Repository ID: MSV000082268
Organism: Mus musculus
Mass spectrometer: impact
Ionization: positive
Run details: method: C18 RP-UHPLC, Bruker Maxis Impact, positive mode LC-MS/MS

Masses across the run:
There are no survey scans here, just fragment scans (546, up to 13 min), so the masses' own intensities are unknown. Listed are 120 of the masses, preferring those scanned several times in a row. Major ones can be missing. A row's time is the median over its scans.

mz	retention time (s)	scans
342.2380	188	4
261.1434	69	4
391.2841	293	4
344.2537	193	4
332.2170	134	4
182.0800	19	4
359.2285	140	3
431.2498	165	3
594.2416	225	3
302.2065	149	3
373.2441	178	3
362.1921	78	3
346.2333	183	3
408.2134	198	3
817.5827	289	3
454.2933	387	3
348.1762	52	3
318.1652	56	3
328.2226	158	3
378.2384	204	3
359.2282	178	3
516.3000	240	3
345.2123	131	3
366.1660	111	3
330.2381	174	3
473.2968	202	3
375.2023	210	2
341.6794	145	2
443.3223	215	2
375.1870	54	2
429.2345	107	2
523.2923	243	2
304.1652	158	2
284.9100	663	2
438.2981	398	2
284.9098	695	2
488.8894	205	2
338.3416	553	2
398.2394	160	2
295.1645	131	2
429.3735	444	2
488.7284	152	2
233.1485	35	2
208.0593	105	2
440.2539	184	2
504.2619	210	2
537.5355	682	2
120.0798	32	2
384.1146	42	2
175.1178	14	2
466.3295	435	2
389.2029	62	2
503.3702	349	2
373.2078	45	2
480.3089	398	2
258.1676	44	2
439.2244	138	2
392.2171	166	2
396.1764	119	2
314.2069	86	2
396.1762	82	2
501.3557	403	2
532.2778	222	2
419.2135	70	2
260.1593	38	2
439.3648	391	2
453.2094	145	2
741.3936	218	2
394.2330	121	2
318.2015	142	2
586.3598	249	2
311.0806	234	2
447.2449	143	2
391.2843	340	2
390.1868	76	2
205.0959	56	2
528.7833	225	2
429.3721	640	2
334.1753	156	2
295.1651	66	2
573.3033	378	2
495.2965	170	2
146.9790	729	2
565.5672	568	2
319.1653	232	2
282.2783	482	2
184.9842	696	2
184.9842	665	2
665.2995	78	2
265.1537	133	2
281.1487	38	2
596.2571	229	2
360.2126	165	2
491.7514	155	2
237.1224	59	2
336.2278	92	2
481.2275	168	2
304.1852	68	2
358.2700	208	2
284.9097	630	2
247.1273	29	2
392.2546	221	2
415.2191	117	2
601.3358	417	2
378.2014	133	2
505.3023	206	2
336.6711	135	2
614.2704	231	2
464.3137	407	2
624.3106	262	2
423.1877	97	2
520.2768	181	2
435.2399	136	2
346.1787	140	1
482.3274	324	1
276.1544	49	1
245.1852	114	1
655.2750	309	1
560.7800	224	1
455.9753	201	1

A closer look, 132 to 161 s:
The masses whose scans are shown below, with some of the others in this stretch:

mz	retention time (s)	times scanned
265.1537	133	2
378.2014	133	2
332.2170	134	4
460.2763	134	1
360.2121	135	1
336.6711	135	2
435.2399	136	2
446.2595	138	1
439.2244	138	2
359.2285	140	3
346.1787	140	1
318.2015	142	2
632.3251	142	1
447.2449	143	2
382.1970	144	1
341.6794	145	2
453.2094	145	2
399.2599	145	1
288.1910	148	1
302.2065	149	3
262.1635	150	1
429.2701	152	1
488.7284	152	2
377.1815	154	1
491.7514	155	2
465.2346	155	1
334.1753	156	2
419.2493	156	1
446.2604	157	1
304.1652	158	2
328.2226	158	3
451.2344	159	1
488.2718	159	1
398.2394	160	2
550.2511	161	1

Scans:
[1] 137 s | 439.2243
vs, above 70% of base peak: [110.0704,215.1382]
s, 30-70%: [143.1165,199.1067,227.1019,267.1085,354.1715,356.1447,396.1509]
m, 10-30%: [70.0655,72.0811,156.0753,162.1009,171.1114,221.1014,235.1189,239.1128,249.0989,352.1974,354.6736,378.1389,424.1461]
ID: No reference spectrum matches. Formula: undetermined. Low-mass fragments fit 162.1009 C9H12N3+, 156.0753 C6H10N3O2+, 72.0811 C4H10N+, 70.0655 C4H8N+. Possible markers: 70.0655 (proline immonium).

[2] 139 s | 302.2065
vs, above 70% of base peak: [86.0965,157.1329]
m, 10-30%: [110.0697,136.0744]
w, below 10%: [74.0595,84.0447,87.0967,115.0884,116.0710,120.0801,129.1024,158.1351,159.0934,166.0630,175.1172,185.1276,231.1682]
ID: [M+H]+ of C14H27N3O4; a weak lead is Ala-Ile-Val, CCC(C)C(NC(=O)C(C)N)C(=O)NC(C(=O)O)C(C)C or something close to it. Estimated probability 0.55.
Fragment ions: 74.0595: C3H8NO+; 84.0447: C4H6NO+; 86.0965: C5H12N+; 110.0697: C5H8N3+; 129.1024: C6H13N2O+; 136.0744: C8H10NO+; 157.1329: C8H17N2O+; 185.1276: C9H17N2O2+; 231.1682: C11H23N2O3+ (loss of C3H5NO)

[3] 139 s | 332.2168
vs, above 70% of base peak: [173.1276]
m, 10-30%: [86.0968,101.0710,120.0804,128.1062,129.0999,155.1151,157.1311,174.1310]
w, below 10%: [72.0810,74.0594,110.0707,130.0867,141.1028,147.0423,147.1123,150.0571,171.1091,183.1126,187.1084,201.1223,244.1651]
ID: C15H30N3O5+; most likely C15H29N3O5 as [M+H]+. No structure assigned. Estimated probability 0.95.
Candidates for C15H29N3O5 [M+H]+, with the chance of each: 0.19 Thr-Val-Ile, CCC(C)C(NC(=O)C(NC(=O)C(N)C(C)O)C(C)C)C(=O)O; 0.17 Thr-Val-Leu, CC(C)CC(NC(=O)C(NC(=O)C(N)C(C)O)C(C)C)C(=O)O; 0.64 none of these
Fragment ions: 72.0810: C4H10N+; 74.0594: C3H8NO+; 86.0968: C5H12N+; 101.0710: C4H9N2O+; 110.0707: C5H8N3+; 128.1062: C7H14NO+; 147.0423: C9H7O2+; 147.1123: C6H15N2O2+; 173.1276: C8H17N2O2+; 183.1126: C9H15N2O2+; 201.1223: C9H17N2O3+

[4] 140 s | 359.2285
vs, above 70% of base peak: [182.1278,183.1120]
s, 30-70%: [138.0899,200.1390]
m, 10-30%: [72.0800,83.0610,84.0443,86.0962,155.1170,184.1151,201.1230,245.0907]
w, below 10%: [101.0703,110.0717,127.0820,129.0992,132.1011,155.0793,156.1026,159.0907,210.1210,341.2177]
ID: [M+H]+ of C16H30N4O5; a weak lead is Gln-Val-Leu, CC(C)CC(NC(=O)C(NC(=O)C(N)CCC(N)=O)C(C)C)C(=O)O or something close to it. Estimated probability 0.52.
Candidates for C16H30N4O5 [M+H]+, with the chance of each: 0.37 Gln-Val-Leu, CC(C)CC(NC(=O)C(NC(=O)C(N)CCC(N)=O)C(C)C)C(=O)O; 0.11 Gln-Val-Ile, CCC(C)C(NC(=O)C(NC(=O)C(N)CCC(N)=O)C(C)C)C(=O)O; 0.52 none of these
Fragment ions: 72.0800: C4H10N+; 84.0443: C4H6NO+; 86.0962: C5H12N+; 101.0703: C4H9N2O+; 132.1011: C6H14NO2+; 138.0899: C8H12NO+; 155.0793: C7H11N2O2+; 155.1170: C8H15N2O+; 159.0907: C10H11N2+; 182.1278: C9H16N3O+; 183.1120: C9H15N2O2+; 201.1230: C9H17N2O3+; 210.1210: C10H16N3O2+; 341.2177: C16H29N4O4+ (loss of H2O)

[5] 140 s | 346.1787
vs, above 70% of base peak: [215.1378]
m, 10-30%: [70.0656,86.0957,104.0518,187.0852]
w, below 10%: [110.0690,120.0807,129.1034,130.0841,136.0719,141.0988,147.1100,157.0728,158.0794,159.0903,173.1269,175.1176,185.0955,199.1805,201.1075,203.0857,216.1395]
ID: [M+H]+ of C15H27N3O4S; a weak lead is Pro-Met-Val, CSCCC(NC(=O)C1CCCN1)C(=O)NC(C(=O)O)C(C)C or something close to it. A better scan would help confirm this. Estimated probability 0.50.
Fragment ions: 70.0656: C4H8N+; 86.0957: C5H12N+; 104.0518: C4H10NS+; 158.0794: C7H12NO3+; 159.0903: C10H11N2+; 173.1269: C8H17N2O2+; 185.0955: C13H13O+; 187.0852: C11H11N2O+; 199.1805: C11H23N2O+; 215.1378: C10H19N2O3+

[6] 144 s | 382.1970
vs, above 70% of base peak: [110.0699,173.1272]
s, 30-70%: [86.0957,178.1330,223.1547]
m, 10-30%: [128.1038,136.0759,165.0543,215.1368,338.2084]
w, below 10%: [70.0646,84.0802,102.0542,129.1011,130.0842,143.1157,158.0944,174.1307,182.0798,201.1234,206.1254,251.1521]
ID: C18H28N3O6+; most likely C18H27N3O6 as [M+H]+. No structure assigned. Estimated probability 0.96.
Candidates for C18H27N3O6 [M+H]+, with the chance of each: 0.06 Ser-Ile-Tyr, CCC(C)C(NC(=O)C(N)CO)C(=O)NC(Cc1ccc(O)cc1)C(=O)O; 0.06 Ser-Leu-Tyr, CC(C)CC(NC(=O)C(N)CO)C(=O)NC(Cc1ccc(O)cc1)C(=O)O; 0.88 none of these
Fragment ions: 70.0646: C4H8N+; 84.0802: C5H10N+; 86.0957: C5H12N+; 102.0542: C4H8NO2+; 110.0699: C5H8N3+; 129.1011: C6H13N2O+; 158.0944: C11H12N+; 165.0543: C9H9O3+; 173.1272: C8H17N2O2+; 178.1330: C10H16N3+; 182.0798: C9H12NO3+; 201.1234: C9H17N2O3+; 215.1368: C10H19N2O3+; 223.1547: C13H21NO2+•; 251.1521: C17H19N2+

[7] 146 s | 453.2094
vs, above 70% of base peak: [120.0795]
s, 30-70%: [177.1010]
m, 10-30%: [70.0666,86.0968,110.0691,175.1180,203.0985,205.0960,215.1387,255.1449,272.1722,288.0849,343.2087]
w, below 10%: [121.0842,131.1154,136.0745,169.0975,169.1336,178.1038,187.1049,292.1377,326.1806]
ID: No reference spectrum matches. Formula: undetermined. Low-mass fragments fit 169.1336 C9H17N2O+, 86.0968 C5H12N+.

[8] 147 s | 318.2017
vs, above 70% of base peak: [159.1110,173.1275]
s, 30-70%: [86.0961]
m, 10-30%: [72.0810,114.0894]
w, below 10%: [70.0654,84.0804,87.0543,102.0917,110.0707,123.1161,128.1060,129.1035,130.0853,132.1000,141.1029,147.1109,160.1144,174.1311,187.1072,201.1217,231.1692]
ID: C14H28N3O5+; most likely C14H27N3O5 as [M+H]+. No structure assigned. Estimated probability 0.98.
Candidates for C14H27N3O5 [M+H]+, with the chance of each: 0.20 Ser-Val-Ile, CCC(C)C(NC(=O)C(NC(=O)C(N)CO)C(C)C)C(=O)O; 0.15 Ser-Val-Leu, CC(C)CC(NC(=O)C(NC(=O)C(N)CO)C(C)C)C(=O)O; 0.07 Ser-Leu-Val, CC(C)CC(NC(=O)C(N)CO)C(=O)NC(C(=O)O)C(C)C; 0.58 none of these
Fragment ions: 72.0810: C4H10N+; 86.0961: C5H12N+; 87.0543: C3H7N2O+; 110.0707: C5H8N3+; 128.1060: C7H14NO+; 159.1110: C7H15N2O2+; 173.1275: C8H17N2O2+; 187.1072: C8H15N2O3+; 201.1217: C9H17N2O3+; 231.1692: C11H23N2O3+ (loss of C3H5NO2)

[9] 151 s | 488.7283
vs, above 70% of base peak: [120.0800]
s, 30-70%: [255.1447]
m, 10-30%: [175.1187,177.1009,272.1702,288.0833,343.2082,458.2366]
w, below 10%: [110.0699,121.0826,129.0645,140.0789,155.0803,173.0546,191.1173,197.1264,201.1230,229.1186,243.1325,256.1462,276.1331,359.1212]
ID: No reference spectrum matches. Formula: undetermined. Low-mass fragments fit 129.0645 C5H9N2O2+, 110.0699 C5H8N3+.

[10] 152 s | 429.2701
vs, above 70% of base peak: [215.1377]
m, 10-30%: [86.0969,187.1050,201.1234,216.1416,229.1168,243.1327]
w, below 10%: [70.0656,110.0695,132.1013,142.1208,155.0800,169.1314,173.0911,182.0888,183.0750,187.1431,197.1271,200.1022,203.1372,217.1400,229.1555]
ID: Best ion formula, uncertain: C20H37N4O6+. Estimated probability 0.74.
Fragment ions: 70.0656: C4H8N+; 86.0969: C5H12N+; 110.0695: C5H8N3+; 132.1013: C6H14NO2+; 142.1208: C8H16NO+; 155.0800: C7H11N2O2+; 169.1314: C9H17N2O+; 173.0911: C7H13N2O3+; 183.0750: C8H11N2O3+; 187.1431: C9H19N2O2+; 197.1271: C10H17N2O2+; 200.1022: C8H14N3O3+; 201.1234: C9H17N2O3+; 203.1372: C9H19N2O3+; 215.1377: C10H19N2O3+; 229.1168: C10H17N2O4+; 243.1327: C11H19N2O4+

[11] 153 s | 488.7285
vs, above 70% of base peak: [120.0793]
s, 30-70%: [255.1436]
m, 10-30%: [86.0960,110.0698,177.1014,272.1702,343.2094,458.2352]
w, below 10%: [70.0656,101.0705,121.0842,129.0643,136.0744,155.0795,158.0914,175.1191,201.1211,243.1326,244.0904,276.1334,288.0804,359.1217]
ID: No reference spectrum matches. Formula: undetermined. Low-mass fragments fit 129.0643 C5H9N2O2+, 101.0705 C4H9N2O+, 86.0960 C5H12N+, 70.0656 C4H8N+.

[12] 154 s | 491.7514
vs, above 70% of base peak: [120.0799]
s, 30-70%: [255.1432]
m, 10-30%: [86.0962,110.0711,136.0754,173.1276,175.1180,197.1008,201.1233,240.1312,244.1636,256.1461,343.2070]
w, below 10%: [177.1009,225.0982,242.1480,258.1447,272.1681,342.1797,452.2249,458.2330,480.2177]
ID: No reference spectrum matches. Formula: undetermined. Low-mass fragments fit 136.0754 C8H10NO+, 86.0962 C5H12N+. Possible markers: 136.0754 (tyrosine immonium), 86.0962 (leucine or isoleucine immonium).

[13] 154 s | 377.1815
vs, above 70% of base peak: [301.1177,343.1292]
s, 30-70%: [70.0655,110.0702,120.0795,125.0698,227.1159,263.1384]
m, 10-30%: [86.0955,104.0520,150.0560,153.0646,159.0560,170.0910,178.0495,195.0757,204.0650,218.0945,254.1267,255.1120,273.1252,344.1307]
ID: Best ion formula, uncertain: C18H25N4O5+. Estimated probability 0.80.
Fragment ions: 70.0655: C4H8N+; 86.0955: C5H12N+; 110.0702: C5H8N3+; 125.0698: C6H9N2O+; 153.0646: C7H9N2O2+; 170.0910: C7H12N3O2+; 178.0495: C9H8NO3+; 195.0757: C9H11N2O3+; 204.0650: C11H10NO3+; 218.0945: C16H12N+; 227.1159: C14H15N2O+; 254.1267: C15H16N3O+; 255.1120: C15H15N2O2+; 263.1384: C14H19N2O3+; 301.1177: C16H17N2O4+ (loss of C2H8N2O)

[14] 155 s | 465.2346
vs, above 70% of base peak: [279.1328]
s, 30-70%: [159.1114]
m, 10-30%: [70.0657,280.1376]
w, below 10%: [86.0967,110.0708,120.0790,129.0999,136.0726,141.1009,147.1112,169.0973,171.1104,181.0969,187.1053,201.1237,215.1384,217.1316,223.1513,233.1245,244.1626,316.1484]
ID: C22H33N4O7+; most likely C22H32N4O7 as [M+H]+. No structure assigned. Estimated probability 0.77.
Candidates for C22H32N4O7 [M+H]+, with the chance of each: 0.09 CC(C)C(NC(=O)C(N)CO)C(=O)N1CCCC1C(=O)NC(Cc1ccc(O)cc1)C(=O)O (in silico); 0.03 CC(C)C(N)C(=O)NC(CO)C(=O)N1CCCC1C(=O)NC(Cc1ccc(O)cc1)C(=O)O (in silico); 0.03 CCCC(N)C(=O)NC(CO)C(=O)N1CCCC1C(=O)NC(Cc1ccc(O)cc1)C(=O)O (in silico); 0.85 none of these
Fragment ions: 70.0657: C4H8N+; 86.0967: C5H12N+; 110.0708: C5H8N3+; 141.1009: C7H13N2O+; 147.1112: C6H15N2O2+; 159.1114: C7H15N2O2+; 187.1053: C8H15N2O3+; 215.1384: C10H19N2O3+; 217.1316: C13H17N2O+; 244.1626: C11H22N3O3+; 279.1328: C14H19N2O4+; 316.1484: C13H22N3O6+

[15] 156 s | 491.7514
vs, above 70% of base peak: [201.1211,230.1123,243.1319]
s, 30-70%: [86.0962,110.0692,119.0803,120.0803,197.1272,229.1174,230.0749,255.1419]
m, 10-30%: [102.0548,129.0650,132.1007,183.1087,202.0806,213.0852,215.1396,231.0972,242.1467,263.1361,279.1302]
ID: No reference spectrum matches. Formula: undetermined. Low-mass fragments fit 119.0803 C4H11N2O2+, 102.0548 C4H8NO2+, 86.0962 C5H12N+. Possible markers: 86.0962 (leucine or isoleucine immonium).

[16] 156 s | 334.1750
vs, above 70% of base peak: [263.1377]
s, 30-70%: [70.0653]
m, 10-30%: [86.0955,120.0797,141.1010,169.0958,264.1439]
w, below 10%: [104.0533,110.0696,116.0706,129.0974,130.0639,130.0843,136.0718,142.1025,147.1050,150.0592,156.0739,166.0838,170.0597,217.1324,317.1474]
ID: [M+H]+ of C17H23N3O4; probably Ala-Pro-Phe, CC(N)C(=O)N1CCCC1C(=O)NC(Cc1ccccc1)C(=O)O or a near isomer. Estimated probability 0.72. Likely class: Polypeptides.
Fragment ions: 70.0653: C4H8N+; 86.0955: C5H12N+; 110.0696: C5H8N3+; 130.0639: C9H8N+; 130.0843: C6H12NO2+; 141.1010: C7H13N2O+; 169.0958: C8H13N2O2+; 263.1377: C14H19N2O3+ (loss of C3H5NO)

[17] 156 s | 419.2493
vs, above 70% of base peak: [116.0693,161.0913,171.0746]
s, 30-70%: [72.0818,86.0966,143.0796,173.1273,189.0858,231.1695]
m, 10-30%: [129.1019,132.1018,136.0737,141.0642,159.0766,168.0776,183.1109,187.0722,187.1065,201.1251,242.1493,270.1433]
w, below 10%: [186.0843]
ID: [M+H]+ of C18H34N4O7; a weak lead is CC(C)CC(NC(=O)C(NC(=O)C(NC(=O)C(N)CO)C(C)O)C(C)C)C(=O)O or something close to it. Estimated probability 0.51.
Candidates for C18H34N4O7 [M+H]+, with the chance of each: 0.22 CC(C)CC(NC(=O)C(NC(=O)C(NC(=O)C(N)CO)C(C)O)C(C)C)C(=O)O; 0.04 CCC(C)C(NC(=O)C(NC(=O)C(NC(=O)C(N)CO)C(C)O)C(C)C)C(=O)O (in silico); 0.74 none of these
Fragment ions: 86.0966: C5H12N+; 116.0693: C5H10NO2+; 129.1019: C6H13N2O+; 132.1018: C6H14NO2+; 141.0642: C6H9N2O2+; 143.0796: C6H11N2O2+; 161.0913: C6H13N2O3+; 168.0776: C9H12O3+•; 171.0746: C7H11N2O3+; 173.1273: C8H17N2O2+; 183.1109: C9H15N2O2+; 187.0722: C10H9N3O+•; 187.1065: C8H15N2O3+; 189.0858: C7H13N2O4+; 201.1251: C14H17O+; 231.1695: C11H23N2O3+; 242.1493: C11H20N3O3+; 270.1433: C12H20N3O4+

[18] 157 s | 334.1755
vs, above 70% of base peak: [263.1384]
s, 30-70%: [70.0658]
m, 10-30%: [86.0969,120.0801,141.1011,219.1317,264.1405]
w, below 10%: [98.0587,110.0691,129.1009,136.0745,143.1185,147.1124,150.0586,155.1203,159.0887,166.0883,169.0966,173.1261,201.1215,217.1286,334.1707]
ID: [M+H]+ of C17H23N3O4; probably Ala-Pro-Phe, CC(N)C(=O)N1CCCC1C(=O)NC(Cc1ccccc1)C(=O)O or a near isomer. Estimated probability 0.72.
Fragment ions: 86.0969: C5H12N+; 98.0587: C5H8NO+; 129.1009: C6H13N2O+; 136.0745: C8H10NO+; 141.1011: C7H13N2O+; 169.0966: C8H13N2O2+; 173.1261: C8H17N2O2+; 201.1215: C9H17N2O3+; 219.1317: C9H19N2O4+; 263.1384: C14H19N2O3+ (loss of C3H5NO); 334.1707: precursor

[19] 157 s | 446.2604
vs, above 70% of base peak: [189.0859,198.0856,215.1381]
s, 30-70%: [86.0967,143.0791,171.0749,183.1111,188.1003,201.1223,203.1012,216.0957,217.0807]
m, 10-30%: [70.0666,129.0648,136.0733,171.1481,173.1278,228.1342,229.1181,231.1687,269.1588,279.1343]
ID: Best ion formula, uncertain: C19H36N5O7+. Estimated probability 0.55.
Fragment ions: 86.0967: C5H12N+; 129.0648: C5H9N2O2+; 136.0733: C6H8N4+•; 171.0749: C7H11N2O3+; 171.1481: C9H19N2O+; 173.1278: C8H17N2O2+; 183.1111: C9H15N2O2+; 189.0859: C7H13N2O4+; 198.0856: C8H12N3O3+; 201.1223: C9H17N2O3+; 203.1012: C8H15N2O4+; 215.1381: C10H19N2O3+; 216.0957: C8H14N3O4+; 217.0807: C8H13N2O5+; 229.1181: C10H17N2O4+; 231.1687: C11H23N2O3+

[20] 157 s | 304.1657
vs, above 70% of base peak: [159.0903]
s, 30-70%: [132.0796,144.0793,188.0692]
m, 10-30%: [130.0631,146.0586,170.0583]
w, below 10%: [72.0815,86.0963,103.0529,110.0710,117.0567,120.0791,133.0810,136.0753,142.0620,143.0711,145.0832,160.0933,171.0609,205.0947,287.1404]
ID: [M+H]+ of C16H21N3O3; probably tryptophylvaline, CC(C)C(NC(=O)C(N)Cc1c[nH]c2ccccc12)C(=O)O or a near isomer. Estimated probability 0.71. Likely class: Carboxylic acids and derivatives.
Fragment ions: 130.0631: C9H8N+; 132.0796: C9H10N+; 144.0793: C10H10N+; 146.0586: C9H8NO+; 159.0903: C10H11N2+; 170.0583: C11H8NO+; 188.0692: C11H10NO2+

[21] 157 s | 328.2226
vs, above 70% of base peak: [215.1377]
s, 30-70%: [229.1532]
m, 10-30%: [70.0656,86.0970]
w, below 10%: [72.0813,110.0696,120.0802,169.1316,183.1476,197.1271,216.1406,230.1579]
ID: [M+H]+ of C16H29N3O4; a weak lead is CCC(C)C(NC(=O)C1CCCN1C(=O)C(N)C(C)C)C(=O)O or something close to it. Estimated probability 0.52.
Candidates for C16H29N3O4 [M+H]+, with the chance of each: 0.32 CCC(C)C(NC(=O)C1CCCN1C(=O)C(N)C(C)C)C(=O)O; 0.21 Diprotin B, CC(C)CC(NC(=O)C1CCCN1C(=O)C(N)C(C)C)C(=O)O; 0.04 Ile-Pro-Val, CCC(C)C(N)C(=O)N1CCCC1C(=O)NC(C(=O)O)C(C)C; 0.43 none of these
Fragment ions: 70.0656: C4H8N+; 86.0970: C5H12N+; 110.0696: C5H8N3+; 169.1316: C9H17N2O+; 183.1476: C10H19N2O+; 215.1377: C10H19N2O3+; 229.1532: C11H21N2O3+ (loss of C5H9NO)

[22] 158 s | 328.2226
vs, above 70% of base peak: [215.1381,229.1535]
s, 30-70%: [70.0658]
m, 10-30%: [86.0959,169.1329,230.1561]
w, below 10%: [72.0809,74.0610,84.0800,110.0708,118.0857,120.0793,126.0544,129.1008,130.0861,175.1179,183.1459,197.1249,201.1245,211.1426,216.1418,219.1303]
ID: [M+H]+ of C16H29N3O4; a weak lead is CCC(C)C(NC(=O)C1CCCN1C(=O)C(N)C(C)C)C(=O)O or something close to it. Estimated probability 0.52.
Candidates for C16H29N3O4 [M+H]+, with the chance of each: 0.32 CCC(C)C(NC(=O)C1CCCN1C(=O)C(N)C(C)C)C(=O)O; 0.21 Diprotin B, CC(C)CC(NC(=O)C1CCCN1C(=O)C(N)C(C)C)C(=O)O; 0.04 Ile-Pro-Val, CCC(C)C(N)C(=O)N1CCCC1C(=O)NC(C(=O)O)C(C)C; 0.43 none of these
Fragment ions: 72.0809: C4H10N+; 86.0959: C5H12N+; 110.0708: C5H8N3+; 129.1008: C6H13N2O+; 130.0861: C6H12NO2+; 169.1329: C9H17N2O+; 215.1381: C10H19N2O3+; 229.1535: C11H21N2O3+ (loss of C5H9NO)

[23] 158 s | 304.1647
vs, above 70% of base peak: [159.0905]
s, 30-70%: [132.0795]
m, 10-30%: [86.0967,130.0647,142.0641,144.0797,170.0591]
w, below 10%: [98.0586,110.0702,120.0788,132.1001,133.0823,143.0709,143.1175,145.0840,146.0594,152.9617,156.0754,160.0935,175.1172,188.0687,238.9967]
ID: [M+H]+ of C16H21N3O3; probably tryptophylvaline, CC(C)C(NC(=O)C(N)Cc1c[nH]c2ccccc12)C(=O)O or a near isomer. Estimated probability 0.71.
Fragment ions: 86.0967: C5H12N+; 98.0586: C5H8NO+; 110.0702: C5H8N3+; 130.0647: C9H8N+; 132.0795: C9H10N+; 132.1001: C6H14NO2+; 142.0641: C10H8N+; 143.1175: C7H15N2O+; 144.0797: C10H10N+; 146.0594: C9H8NO+; 159.0905: C10H11N2+; 170.0591: C11H8NO+; 188.0687: C11H10NO2+

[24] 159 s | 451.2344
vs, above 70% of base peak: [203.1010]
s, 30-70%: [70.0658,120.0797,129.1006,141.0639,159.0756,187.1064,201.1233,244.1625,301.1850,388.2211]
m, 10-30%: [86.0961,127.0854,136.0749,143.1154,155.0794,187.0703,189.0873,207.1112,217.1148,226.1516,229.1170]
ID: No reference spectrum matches. Ranked ion formulas (unconfirmed): C25H31N4O4+, score 0.14. Low-mass fragments fit 86.0961 C5H12N+. Possible markers: 86.0961 (leucine or isoleucine immonium).

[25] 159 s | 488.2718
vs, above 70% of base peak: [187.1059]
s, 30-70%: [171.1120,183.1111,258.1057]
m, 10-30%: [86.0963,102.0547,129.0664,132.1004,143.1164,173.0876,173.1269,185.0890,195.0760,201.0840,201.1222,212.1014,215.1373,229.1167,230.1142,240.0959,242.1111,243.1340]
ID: C21H38N5O8+; most likely C21H37N5O8 as [M+H]+. No structure assigned. A better scan would help confirm this. Estimated probability 0.90.
Fragment ions: 86.0963: C5H12N+; 102.0547: C4H8NO2+; 132.1004: C6H14NO2+; 143.1164: C7H15N2O+; 171.1120: C8H15N2O2+; 173.1269: C8H17N2O2+; 183.1111: C9H15N2O2+; 185.0890: C6H11N5O2+•; 187.1059: C8H15N2O3+; 195.0760: C9H11N2O3+; 201.0840: C6H11N5O3+•; 201.1222: C9H17N2O3+; 212.1014: C9H14N3O3+; 215.1373: C10H19N2O3+; 229.1167: C10H17N2O4+; 240.0959: C10H14N3O4+; 242.1111: C10H16N3O4+; 243.1340: C14H17N3O+•; 258.1057: C10H16N3O5+

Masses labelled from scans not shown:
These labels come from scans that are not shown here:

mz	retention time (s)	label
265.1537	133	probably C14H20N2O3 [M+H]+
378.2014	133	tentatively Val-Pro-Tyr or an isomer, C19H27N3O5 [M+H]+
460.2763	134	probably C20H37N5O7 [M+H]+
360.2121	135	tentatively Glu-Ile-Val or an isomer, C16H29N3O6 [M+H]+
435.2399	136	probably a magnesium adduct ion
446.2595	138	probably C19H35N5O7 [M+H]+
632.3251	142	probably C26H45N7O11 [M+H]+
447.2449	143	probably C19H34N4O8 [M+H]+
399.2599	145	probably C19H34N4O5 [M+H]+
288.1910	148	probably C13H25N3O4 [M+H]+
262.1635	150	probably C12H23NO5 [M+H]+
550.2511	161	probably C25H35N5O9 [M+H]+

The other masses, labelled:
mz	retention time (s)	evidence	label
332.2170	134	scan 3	probably C15H29N3O5 [M+H]+
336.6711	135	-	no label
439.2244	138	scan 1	no label
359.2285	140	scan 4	tentatively Gln-Val-Leu or an isomer, C16H30N4O5 [M+H]+
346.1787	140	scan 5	tentatively Pro-Met-Val or an isomer, C15H27N3O4S [M+H]+
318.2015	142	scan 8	probably C14H27N3O5 [M+H]+
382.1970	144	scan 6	probably C18H27N3O6 [M+H]+
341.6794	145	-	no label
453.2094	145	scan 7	no label
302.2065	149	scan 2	tentatively Ala-Ile-Val or an isomer, C14H27N3O4 [M+H]+
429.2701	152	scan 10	tentatively C20H37N4O6+
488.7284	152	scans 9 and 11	no label
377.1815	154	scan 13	tentatively C18H25N4O5+
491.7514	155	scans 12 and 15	no label
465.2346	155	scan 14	probably C22H32N4O7 [M+H]+
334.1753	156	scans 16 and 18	likely Ala-Pro-Phe or an isomer, C17H23N3O4 [M+H]+
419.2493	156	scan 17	tentatively CC(C)CC(NC(=O)C(NC(=O)C(NC(=O)C(N)CO)C(C)O)C(C)C)C(=O)O or an isomer, C18H34N4O7 [M+H]+
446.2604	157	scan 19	tentatively C19H36N5O7+
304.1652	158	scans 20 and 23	likely tryptophylvaline or an isomer, C16H21N3O3 [M+H]+
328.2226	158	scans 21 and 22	tentatively CCC(C)C(NC(=O)C1CCCN1C(=O)C(N)C(C)C)C(=O)O or an isomer, C16H29N3O4 [M+H]+
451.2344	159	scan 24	no label
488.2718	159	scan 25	probably C21H37N5O8 [M+H]+
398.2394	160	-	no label